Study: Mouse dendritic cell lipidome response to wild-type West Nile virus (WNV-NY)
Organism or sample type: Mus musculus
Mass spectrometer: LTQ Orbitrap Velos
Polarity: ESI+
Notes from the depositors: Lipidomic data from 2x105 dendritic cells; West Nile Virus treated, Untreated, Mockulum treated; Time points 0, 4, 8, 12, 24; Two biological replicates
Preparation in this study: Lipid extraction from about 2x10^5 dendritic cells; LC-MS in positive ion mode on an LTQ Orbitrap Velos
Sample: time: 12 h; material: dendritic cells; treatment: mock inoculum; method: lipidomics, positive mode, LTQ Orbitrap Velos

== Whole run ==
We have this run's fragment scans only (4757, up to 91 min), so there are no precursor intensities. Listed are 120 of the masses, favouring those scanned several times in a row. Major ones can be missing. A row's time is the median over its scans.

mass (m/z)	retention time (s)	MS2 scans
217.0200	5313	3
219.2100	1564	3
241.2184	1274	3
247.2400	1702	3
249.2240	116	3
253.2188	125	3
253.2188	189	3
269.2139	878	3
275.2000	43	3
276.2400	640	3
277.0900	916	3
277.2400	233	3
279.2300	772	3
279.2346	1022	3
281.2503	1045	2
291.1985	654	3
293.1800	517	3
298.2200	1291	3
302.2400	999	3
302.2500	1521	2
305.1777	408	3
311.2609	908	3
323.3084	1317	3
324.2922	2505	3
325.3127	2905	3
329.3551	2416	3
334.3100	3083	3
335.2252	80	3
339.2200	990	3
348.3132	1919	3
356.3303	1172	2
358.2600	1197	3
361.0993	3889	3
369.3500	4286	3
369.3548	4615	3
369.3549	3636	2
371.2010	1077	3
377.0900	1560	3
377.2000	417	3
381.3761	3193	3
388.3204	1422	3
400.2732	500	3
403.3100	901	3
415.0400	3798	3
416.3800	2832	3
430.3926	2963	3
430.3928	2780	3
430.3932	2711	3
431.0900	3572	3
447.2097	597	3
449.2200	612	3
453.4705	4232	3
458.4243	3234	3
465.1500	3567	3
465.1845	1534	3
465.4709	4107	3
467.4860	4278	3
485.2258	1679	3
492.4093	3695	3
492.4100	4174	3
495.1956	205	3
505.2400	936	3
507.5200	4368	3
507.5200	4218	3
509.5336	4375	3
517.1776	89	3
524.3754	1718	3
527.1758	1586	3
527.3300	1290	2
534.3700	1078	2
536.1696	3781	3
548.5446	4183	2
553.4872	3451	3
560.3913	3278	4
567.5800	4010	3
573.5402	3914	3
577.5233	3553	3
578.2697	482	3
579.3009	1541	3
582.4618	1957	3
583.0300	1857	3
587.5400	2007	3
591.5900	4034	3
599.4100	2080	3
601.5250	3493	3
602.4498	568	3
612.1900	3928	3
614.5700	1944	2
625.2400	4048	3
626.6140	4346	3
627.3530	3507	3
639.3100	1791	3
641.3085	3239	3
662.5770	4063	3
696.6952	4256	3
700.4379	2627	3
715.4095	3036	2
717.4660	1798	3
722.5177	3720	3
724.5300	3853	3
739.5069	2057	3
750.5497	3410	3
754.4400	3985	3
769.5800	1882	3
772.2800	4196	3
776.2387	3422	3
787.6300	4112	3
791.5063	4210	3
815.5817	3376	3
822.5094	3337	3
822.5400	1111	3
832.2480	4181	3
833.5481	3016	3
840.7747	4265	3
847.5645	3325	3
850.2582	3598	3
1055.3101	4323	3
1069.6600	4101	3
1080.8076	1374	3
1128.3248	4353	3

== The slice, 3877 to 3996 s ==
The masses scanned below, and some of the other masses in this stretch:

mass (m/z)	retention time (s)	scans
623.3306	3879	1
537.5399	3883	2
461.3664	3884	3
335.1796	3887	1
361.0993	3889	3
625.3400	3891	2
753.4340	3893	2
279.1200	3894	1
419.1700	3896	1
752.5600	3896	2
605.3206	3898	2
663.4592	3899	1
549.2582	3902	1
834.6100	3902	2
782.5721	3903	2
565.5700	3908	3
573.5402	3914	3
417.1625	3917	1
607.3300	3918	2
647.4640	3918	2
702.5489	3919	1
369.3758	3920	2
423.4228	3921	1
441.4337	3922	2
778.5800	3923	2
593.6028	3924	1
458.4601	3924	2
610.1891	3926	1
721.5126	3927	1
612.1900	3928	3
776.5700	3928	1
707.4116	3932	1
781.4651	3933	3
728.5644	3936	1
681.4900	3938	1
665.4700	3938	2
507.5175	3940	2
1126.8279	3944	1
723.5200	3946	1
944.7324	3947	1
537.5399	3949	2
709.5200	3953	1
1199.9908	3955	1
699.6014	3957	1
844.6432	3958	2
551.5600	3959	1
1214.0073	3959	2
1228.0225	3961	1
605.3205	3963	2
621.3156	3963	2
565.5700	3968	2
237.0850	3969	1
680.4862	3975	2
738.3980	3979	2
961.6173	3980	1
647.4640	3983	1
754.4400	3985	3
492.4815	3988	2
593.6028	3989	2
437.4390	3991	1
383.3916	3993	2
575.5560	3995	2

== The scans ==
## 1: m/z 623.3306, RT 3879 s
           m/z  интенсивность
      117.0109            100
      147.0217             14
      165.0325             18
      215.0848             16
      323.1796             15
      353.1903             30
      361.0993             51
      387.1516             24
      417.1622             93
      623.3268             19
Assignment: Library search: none. Ranked ion formulas (unconfirmed): C33H53O7P2+ 0.63. If right, neutral C33H52O7P2, [M+H]+. Under C33H53O7P2+: assigned product ions: 417.1622 C19H31O6P2+, 387.1516 C18H29O5P2+, 361.0993 C15H23O6P2+, 353.1903 C19H30O4P+, 323.1796 C18H28O3P+, 215.0848 C10H16O3P+, 165.0325 C5H10O4P+, 147.0217 C5H8O3P+.

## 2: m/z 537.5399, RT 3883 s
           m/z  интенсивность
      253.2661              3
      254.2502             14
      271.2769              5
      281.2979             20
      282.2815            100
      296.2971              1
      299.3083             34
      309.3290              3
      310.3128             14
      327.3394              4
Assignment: C34H69N2O2+; most likely C34H68N2O2 as [M+H]+. No structure assigned.
Peak assignments:
310.3128 C20H40NO+
299.3083 C18H39N2O+
282.2815 C18H36NO+
281.2979 C18H37N2+
271.2769 C16H35N2O+
254.2502 C16H32NO+

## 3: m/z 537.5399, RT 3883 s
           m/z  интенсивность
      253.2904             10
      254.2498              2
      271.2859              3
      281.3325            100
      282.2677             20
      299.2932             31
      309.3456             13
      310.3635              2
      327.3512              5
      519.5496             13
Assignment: The ion is C34H69N2O2+. A better scan would help confirm this. Much of the strong signal is not assigned to this ion.

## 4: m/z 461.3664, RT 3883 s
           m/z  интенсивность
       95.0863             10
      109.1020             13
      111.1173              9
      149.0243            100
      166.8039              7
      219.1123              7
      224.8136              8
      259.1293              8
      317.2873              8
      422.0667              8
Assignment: C29H49O4+; most likely C29H48O4 as [M+H]+. No structure assigned.
Peak assignments:
317.2873 C22H37O+
149.0243 C8H5O3+
111.1173 C8H15+
109.1020 C8H13+
95.0863 C7H11+
Possible structures for C29H48O4 [M+H]+ (probability):
0.19 1-O-decyl 2-O-undecyl benzene-1,2-dicarboxylate, CCCCCCCCCCCOC(=O)c1ccccc1C(=O)OCCCCCCCCCC
0.07 2-henicosoxycarbonylbenzoic acid, CCCCCCCCCCCCCCCCCCCCCOC(=O)c1ccccc1C(=O)O
0.03 1-O-decyl 2-O-(9-methyldecyl) benzene-1,2-dicarboxylate, CCCCCCCCCCOC(=O)c1ccccc1C(=O)OCCCCCCCCC(C)C
0.71 not listed

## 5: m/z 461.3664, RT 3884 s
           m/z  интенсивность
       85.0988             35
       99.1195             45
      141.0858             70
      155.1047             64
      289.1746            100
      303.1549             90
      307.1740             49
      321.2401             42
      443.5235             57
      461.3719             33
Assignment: The ion is C29H49O4+. A better scan would help confirm this. Much of the strong signal is not assigned to this ion.

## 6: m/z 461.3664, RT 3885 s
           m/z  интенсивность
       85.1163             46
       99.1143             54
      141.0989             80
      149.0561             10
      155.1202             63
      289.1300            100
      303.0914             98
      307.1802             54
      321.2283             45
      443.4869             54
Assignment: The ion is C29H49O4+. A better scan would help confirm this. Much of the strong signal is not assigned to this ion.

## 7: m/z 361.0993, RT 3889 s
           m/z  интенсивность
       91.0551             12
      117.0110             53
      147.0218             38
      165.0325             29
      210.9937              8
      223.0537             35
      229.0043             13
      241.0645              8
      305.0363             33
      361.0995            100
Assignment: Probably not a sample metabolite as such: calcium adduct ion, CaC17H21O6+.

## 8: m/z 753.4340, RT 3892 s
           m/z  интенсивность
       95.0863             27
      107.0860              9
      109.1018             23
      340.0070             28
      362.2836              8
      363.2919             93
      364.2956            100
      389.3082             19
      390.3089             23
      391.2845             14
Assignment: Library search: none. No formula scored well. Fragments with one fitting formula: 109.1018 C8H13+, 107.0860 C8H11+, 95.0863 C7H11+.

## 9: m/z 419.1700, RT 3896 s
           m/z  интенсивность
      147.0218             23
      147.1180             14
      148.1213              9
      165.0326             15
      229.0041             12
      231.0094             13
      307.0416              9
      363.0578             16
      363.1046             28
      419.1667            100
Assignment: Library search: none. No formula scored well. Fragments with one fitting formula: 147.1180 C11H15+.

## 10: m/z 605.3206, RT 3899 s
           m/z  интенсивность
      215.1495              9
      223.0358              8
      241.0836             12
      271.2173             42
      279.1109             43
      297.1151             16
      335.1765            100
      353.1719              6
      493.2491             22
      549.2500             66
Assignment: The ion is C33H51O6P2+. A better scan would help confirm this.

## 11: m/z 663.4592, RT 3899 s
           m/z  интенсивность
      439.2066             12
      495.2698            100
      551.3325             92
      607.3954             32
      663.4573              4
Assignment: Likely Tris(2,4-di-tert-butylphenyl)phosphate, CC(C)(C)c1ccc(OP(=O)(Oc2ccc(C(C)(C)C)cc2C(C)(C)C)Oc2ccc(C(C)(C)C)cc2C(C)(C)C)c(C(C)(C)C)c1 (C42H63O4P, [M+H]+).
Peak assignments:
663.4573 precursor
607.3954 C38H56O4P+ (loss of C4H8)
551.3325 C34H48O4P+
495.2698 C30H40O4P+
439.2066 C26H32O4P+
Possible structures for C42H63O4P [M+H]+ (probability):
0.80 Tris(2,4-di-tert-butylphenyl)phosphate, CC(C)(C)c1ccc(OP(=O)(Oc2ccc(C(C)(C)C)cc2C(C)(C)C)Oc2ccc(C(C)(C)C)cc2C(C)(C)C)c(C(C)(C)C)c1
0.04 tris(3,5-ditert-butylphenyl) phosphate, CC(C)(C)c1cc(OP(=O)(Oc2cc(C(C)(C)C)cc(C(C)(C)C)c2)Oc2cc(C(C)(C)C)cc(C(C)(C)C)c2)cc(C(C)(C)C)c1
0.16 not listed

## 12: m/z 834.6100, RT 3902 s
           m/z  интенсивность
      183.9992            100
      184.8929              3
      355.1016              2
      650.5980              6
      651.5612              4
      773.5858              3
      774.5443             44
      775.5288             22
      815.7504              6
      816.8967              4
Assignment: Ion formula probably C48H85NO8P+. A better scan would help confirm this.

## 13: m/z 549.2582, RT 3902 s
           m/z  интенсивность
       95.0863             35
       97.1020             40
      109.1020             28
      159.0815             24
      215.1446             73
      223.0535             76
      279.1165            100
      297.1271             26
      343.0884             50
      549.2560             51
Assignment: C29H43O6P2+; most likely C29H42O6P2 as [M+H]+. No structure assigned.
Peak assignments:
549.2560 precursor
343.0884 C15H21O5P2+
279.1165 C15H20O3P+
223.0535 C11H12O3P+
215.1446 C15H19O+
159.0815 C11H11O+
109.1020 C8H13+
97.1020 C7H13+
95.0863 C7H11+
Possible structures for C29H42O6P2 [M+H]+ (probability):
0.29 CC(C)(C)c1ccc(OP2OCC3(CO2)COP(Oc2ccc(C(C)(C)C)cc2C(C)(C)C)OC3)cc1
0.15 CC(C)(C)c1ccc(OP2OCC3(COP(Oc4ccccc4C(C)(C)C)OC3)CO2)c(C(C)(C)C)c1
0.56 not listed

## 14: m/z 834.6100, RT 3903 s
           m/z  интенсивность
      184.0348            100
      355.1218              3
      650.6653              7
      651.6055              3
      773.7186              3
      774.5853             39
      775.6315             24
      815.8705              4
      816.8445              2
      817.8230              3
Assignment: Ion formula probably C48H85NO8P+.

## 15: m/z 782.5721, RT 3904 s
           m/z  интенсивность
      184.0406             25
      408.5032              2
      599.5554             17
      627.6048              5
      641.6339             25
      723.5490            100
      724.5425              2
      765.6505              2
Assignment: The ion is C42H82NNaO8P+. A better scan would help confirm this.

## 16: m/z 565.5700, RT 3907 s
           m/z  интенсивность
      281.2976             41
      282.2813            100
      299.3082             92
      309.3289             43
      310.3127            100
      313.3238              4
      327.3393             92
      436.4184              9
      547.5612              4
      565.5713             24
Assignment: [M+H]+ of C36H72N2O2; probably N-[2-(hexadecanoylamino)ethyl]octadecanamide, CCCCCCCCCCCCCCCCCC(=O)NCCNC(=O)CCCCCCCCCCCCCCC or a near isomer.
Peak assignments:
565.5713 precursor
547.5612 C36H71N2O+ (loss of H2O)
436.4184 C28H54NO2+
327.3393 C20H43N2O+
310.3127 C20H40NO+
309.3289 C20H41N2+
299.3082 C18H39N2O+
282.2813 C18H36NO+
281.2976 C18H37N2+

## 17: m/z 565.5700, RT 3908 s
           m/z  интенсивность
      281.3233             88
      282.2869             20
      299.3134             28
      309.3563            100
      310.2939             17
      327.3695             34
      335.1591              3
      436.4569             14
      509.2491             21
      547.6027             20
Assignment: The ion is C36H73N2O2+. A better scan would help confirm this. Much of the strong signal is not assigned to this ion.

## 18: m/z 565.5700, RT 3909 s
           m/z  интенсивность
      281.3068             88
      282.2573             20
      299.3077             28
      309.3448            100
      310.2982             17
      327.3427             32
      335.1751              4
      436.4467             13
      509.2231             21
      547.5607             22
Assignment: The ion is C36H73N2O2+. A better scan would help confirm this.

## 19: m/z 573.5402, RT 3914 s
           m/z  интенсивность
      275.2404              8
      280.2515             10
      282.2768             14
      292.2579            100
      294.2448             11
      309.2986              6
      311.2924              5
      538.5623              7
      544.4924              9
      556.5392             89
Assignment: The ion is C37H69N2O2+. A better scan would help confirm this.

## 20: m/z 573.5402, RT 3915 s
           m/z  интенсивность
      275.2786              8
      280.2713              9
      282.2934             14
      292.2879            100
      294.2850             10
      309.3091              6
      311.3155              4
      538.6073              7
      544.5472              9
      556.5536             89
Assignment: The ion is C37H69N2O2+. A better scan would help confirm this.

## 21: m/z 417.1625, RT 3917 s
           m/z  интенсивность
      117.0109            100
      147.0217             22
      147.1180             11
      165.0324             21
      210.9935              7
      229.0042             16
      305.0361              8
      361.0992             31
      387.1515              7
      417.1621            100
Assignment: [M+H]+ of C19H30O6P2; a weak lead is CC(C)(C)c1ccc(OP2OCC3(COP(O)OC3)CO2)c(C(C)(C)C)c1 or something close to it.
Peak assignments:
417.1621 precursor
387.1515 C18H29O5P2+ (loss of CH2O)
361.0992 C15H23O6P2+ (loss of C4H8)
305.0361 C11H15O6P2+
229.0042 C5H11O6P2+
210.9935 C5H9O5P2+
147.1180 C11H15+
147.0217 C5H8O3P+
Possible structures for C19H30O6P2 [M+H]+ (probability):
0.35 CC(C)(C)c1ccc(OP2OCC3(COP(O)OC3)CO2)c(C(C)(C)C)c1
0.03 CC(C)(C)c1cccc(C(C)(C)C)c1OP1OCC2(COP(O)OC2)CO1 (in silico)
0.62 not listed

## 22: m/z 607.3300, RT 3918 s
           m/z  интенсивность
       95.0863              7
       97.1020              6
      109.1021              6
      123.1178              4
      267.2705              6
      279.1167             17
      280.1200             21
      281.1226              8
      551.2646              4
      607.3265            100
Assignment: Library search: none. No formula scored well. Fragments with one fitting formula: 123.1178 C9H15+, 109.1021 C8H13+, 97.1020 C7H13+, 95.0863 C7H11+.

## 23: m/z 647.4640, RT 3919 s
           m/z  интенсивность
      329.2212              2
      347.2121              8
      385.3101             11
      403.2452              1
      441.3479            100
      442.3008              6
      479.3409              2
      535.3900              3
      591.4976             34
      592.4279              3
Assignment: The ion is C42H64O3P+. A better scan would help confirm this.

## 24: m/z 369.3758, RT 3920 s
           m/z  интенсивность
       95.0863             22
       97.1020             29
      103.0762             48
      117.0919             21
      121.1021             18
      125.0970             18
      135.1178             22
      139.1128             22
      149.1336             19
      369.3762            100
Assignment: Ion formula probably C24H49O2+.
Peak assignments:
369.3762 precursor
149.1336 C11H17+
139.1128 C9H15O+
135.1178 C10H15+
125.0970 C8H13O+
121.1021 C9H13+
117.0919 C6H13O2+
103.0762 C5H11O2+
97.1020 C7H13+
95.0863 C7H11+

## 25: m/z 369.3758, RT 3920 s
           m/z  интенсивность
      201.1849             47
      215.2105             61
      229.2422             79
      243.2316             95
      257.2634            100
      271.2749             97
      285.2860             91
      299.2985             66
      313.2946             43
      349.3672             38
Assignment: Ion formula probably C24H49O2+. Much of the strong signal is not assigned to this ion.

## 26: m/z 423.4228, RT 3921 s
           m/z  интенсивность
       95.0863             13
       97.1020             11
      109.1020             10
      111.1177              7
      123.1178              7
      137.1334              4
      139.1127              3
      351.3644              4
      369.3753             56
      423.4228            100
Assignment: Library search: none. Ranked ion formulas (unconfirmed): C28H55O2+ 0.88. If right, neutral C28H54O2, [M+H]+. Under C28H55O2+: fragment formulas: 369.3753 C24H49O2+, 351.3644 C24H47O+, 139.1127 C9H15O+, 137.1334 C10H17+, 123.1178 C9H15+, 111.1177 C8H15+, 109.1020 C8H13+, 97.1020 C7H13+, 95.0863 C7H11+.

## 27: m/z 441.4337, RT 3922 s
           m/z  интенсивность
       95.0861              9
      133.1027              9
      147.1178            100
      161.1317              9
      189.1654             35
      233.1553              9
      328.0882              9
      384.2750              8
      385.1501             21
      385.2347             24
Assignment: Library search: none. Ranked ion formulas (unconfirmed): C28H57O3+ 0.60. If right, neutral C28H56O3, [M+H]+. Under C28H57O3+: assigned product ions: 189.1654 C14H21+, 147.1178 C11H15+, 133.1027 C10H13+, 95.0861 C7H11+.

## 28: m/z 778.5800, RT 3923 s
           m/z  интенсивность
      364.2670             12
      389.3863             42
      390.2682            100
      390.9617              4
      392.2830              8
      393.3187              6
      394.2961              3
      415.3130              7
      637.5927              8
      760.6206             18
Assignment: The ion is C45H81NO7P+. A better scan would help confirm this.
Peak assignments:
393.3187 C28H41O+
392.2830 C23H38NO4+
390.2682 C23H36NO4+
364.2670 C25H34NO+

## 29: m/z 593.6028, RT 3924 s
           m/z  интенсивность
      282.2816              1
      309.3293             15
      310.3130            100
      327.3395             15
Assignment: [M+H]+ of C38H76N2O2; probably CCCCCCCCCCCCCCCCCC(=O)NCCNC(=O)CCCCCCCCCCCCCCCCC or a near isomer. Class: Fatty Acyls.
Peak assignments:
327.3395 C20H43N2O+
310.3130 C20H40NO+
309.3293 C20H41N2+

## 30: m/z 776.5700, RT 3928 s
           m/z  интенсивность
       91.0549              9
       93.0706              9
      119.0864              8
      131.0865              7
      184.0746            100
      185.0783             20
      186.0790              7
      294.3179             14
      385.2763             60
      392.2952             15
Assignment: Ion formula probably C45H79NO7P+.
Peak assignments:
392.2952 C20H43NO4P+
385.2763 C25H37O3+
294.3179 C20H40N+
184.0746 C5H15NO4P+
131.0865 C10H11+
119.0864 C9H11+
93.0706 C7H9+
91.0549 C7H7+

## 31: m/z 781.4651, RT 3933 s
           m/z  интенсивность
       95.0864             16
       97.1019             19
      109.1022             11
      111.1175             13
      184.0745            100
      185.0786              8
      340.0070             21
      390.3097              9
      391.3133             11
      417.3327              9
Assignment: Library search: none. No formula scored well. Fragments with one fitting formula: 111.1175 C8H15+, 109.1022 C8H13+, 97.1019 C7H13+, 95.0864 C7H11+.

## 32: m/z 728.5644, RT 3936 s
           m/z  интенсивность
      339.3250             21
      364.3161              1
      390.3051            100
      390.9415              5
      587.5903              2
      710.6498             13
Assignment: Ion formula probably C41H79NO7P+. A better scan would help confirm this.

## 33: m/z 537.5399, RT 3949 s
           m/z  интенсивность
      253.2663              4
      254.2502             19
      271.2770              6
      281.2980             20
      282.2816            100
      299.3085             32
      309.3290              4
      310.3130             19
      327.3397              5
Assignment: C34H69N2O2+; most likely C34H68N2O2 as [M+H]+. No structure assigned.
Peak assignments:
327.3397 C20H43N2O+
310.3130 C20H40NO+
309.3290 C20H41N2+
299.3085 C18H39N2O+
282.2816 C18H36NO+
281.2980 C18H37N2+
271.2770 C16H35N2O+
254.2502 C16H32NO+

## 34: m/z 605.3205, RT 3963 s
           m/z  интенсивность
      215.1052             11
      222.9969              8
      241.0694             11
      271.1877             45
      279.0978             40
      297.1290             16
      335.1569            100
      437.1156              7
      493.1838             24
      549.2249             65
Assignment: The ion is C33H51O6P2+. A better scan would help confirm this.

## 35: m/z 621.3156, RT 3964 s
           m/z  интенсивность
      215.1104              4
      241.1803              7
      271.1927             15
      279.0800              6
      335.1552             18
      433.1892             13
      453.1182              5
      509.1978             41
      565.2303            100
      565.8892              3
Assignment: The ion is C33H51O7P2+. A better scan would help confirm this. Much of the strong signal is not assigned to this ion.

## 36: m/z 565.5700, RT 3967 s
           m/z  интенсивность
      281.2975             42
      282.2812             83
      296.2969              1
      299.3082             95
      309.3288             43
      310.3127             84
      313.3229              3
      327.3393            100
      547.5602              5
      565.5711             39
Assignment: [M+H]+ of C36H72N2O2; probably N-[2-(hexadecanoylamino)ethyl]octadecanamide, CCCCCCCCCCCCCCCCCC(=O)NCCNC(=O)CCCCCCCCCCCCCCC or a near isomer.
Peak assignments:
565.5711 precursor
547.5602 C36H71N2O+ (loss of H2O)
327.3393 C20H43N2O+
310.3127 C20H40NO+
309.3288 C20H41N2+
299.3082 C18H39N2O+
282.2812 C18H36NO+
281.2975 C18H37N2+

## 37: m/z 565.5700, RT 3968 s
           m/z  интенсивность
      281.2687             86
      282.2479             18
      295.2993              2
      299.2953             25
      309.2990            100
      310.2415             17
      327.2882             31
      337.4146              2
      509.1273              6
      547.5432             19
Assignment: The ion is C36H73N2O2+. A better scan would help confirm this. Much of the strong signal is not assigned to this ion.

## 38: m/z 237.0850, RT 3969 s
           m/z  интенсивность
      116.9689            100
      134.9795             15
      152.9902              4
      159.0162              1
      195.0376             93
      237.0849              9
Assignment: Probably not a sample metabolite as such: calcium adduct ion, CaC8H21O3S+.

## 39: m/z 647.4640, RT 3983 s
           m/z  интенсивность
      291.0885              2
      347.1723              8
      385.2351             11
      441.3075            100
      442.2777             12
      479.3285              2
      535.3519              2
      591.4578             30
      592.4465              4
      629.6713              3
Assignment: The ion is C42H64O3P+. A better scan would help confirm this.

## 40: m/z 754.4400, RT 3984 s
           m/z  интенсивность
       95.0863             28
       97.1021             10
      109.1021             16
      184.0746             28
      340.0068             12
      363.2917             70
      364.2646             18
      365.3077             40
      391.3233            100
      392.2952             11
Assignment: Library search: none. Ranked ion formulas (unconfirmed): C37H65NNaO13+ 0.13. Fragments with one fitting formula: 109.1021 C8H13+, 97.1021 C7H13+, 95.0863 C7H11+.

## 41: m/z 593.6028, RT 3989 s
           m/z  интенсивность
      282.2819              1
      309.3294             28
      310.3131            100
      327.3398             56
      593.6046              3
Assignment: [M+H]+ of C38H76N2O2; probably CCCCCCCCCCCCCCCCCC(=O)NCCNC(=O)CCCCCCCCCCCCCCCCC or a near isomer.
Peak assignments:
593.6046 precursor
327.3398 C20H43N2O+
310.3131 C20H40NO+
309.3294 C20H41N2+

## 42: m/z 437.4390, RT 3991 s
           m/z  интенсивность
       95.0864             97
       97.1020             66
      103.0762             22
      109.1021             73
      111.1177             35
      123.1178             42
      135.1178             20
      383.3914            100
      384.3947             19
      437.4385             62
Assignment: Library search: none. Ranked ion formulas (unconfirmed): C29H57O2+ 0.86. Under C29H57O2+: peaks explained: 383.3914 C25H51O2+, 135.1178 C10H15+, 123.1178 C9H15+, 111.1177 C8H15+, 109.1021 C8H13+, 103.0762 C5H11O2+, 97.1020 C7H13+, 95.0864 C7H11+.

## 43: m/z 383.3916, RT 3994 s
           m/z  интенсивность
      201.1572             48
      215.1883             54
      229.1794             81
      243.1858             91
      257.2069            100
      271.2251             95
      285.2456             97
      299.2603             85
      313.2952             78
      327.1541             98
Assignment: Ion formula probably C25H51O2+. A better scan would help confirm this. Much of the strong signal is not assigned to this ion.

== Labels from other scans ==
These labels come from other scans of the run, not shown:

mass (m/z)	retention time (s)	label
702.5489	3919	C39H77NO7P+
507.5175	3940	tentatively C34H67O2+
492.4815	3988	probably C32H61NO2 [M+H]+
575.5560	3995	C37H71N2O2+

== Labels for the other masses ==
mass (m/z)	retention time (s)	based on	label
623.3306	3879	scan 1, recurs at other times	unassigned (perhaps background, or a peak's tail)
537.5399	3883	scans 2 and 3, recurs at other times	probably C34H68N2O2 [M+H]+ (perhaps background, or a peak's tail)
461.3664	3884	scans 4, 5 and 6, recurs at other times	probably C29H48O4 [M+H]+ (perhaps background, or a peak's tail)
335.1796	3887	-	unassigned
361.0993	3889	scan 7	probably a calcium adduct ion
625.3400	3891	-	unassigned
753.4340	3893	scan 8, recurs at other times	unassigned (perhaps background, or a peak's tail)
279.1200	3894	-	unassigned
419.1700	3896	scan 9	unassigned
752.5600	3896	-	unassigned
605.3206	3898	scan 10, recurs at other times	probably C33H51O6P2+ (perhaps background, or a peak's tail)
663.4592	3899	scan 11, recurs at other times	likely Tris(2,4-di-tert-butylphenyl)phosphate, C42H63O4P [M+H]+, usually a lab contaminant (perhaps background, or a peak's tail)
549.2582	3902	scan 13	probably C29H42O6P2 [M+H]+
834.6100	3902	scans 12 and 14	tentatively C48H85NO8P+
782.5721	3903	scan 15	probably C42H82NNaO8P+
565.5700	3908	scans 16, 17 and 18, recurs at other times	likely N-[2-(hexadecanoylamino)ethyl]octadecanamide or an isomer, C36H72N2O2 [M+H]+, usually a lab contaminant (perhaps background, or a peak's tail)
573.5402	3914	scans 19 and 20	probably C37H69N2O2+
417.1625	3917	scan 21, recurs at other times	tentatively CC(C)(C)c1ccc(OP2OCC3(COP(O)OC3)CO2)c(C(C)(C)C)c1 or an isomer, C19H30O6P2 [M+H]+, usually a lab contaminant (perhaps background, or a peak's tail)
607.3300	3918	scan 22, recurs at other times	unassigned (perhaps background, or a peak's tail)
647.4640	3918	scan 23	probably C42H64O3P+
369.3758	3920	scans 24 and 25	tentatively C24H49O2+
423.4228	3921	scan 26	unassigned
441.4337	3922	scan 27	unassigned
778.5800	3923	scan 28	probably C45H81NO7P+
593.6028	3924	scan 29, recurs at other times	likely CCCCCCCCCCCCCCCCCC(=O)NCCNC(=O)CCCCCCCCCCCCCCCCC or an isomer, C38H76N2O2 [M+H]+, usually a lab contaminant (perhaps background, or a peak's tail)
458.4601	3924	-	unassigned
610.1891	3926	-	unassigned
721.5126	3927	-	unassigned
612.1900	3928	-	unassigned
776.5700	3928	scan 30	tentatively C45H79NO7P+
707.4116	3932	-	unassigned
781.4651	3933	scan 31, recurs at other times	unassigned (perhaps background, or a peak's tail)
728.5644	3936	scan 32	tentatively C41H79NO7P+
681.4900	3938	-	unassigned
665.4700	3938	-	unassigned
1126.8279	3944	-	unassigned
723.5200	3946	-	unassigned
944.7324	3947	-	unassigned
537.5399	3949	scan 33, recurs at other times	probably C34H68N2O2 [M+H]+ (perhaps background, or a peak's tail)
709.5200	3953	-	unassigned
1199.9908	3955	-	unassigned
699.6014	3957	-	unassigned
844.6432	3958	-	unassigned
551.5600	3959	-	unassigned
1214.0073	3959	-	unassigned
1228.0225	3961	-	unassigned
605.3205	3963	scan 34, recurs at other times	probably C33H51O6P2+ (perhaps background, or a peak's tail)
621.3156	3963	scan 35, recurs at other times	probably C33H51O7P2+ (the spectrum may be mixed) (perhaps background, or a peak's tail)
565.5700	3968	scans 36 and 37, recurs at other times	likely N-[2-(hexadecanoylamino)ethyl]octadecanamide or an isomer, C36H72N2O2 [M+H]+, usually a lab contaminant (perhaps background, or a peak's tail)
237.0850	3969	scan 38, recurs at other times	probably a calcium adduct ion (perhaps background, or a peak's tail)
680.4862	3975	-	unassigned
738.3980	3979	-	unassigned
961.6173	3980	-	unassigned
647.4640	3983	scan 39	probably C42H64O3P+
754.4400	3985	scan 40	unassigned
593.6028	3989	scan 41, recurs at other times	likely CCCCCCCCCCCCCCCCCC(=O)NCCNC(=O)CCCCCCCCCCCCCCCCC or an isomer, C38H76N2O2 [M+H]+, usually a lab contaminant (perhaps background, or a peak's tail)
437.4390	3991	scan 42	unassigned
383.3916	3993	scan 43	tentatively C25H51O2+ (the spectrum may be mixed)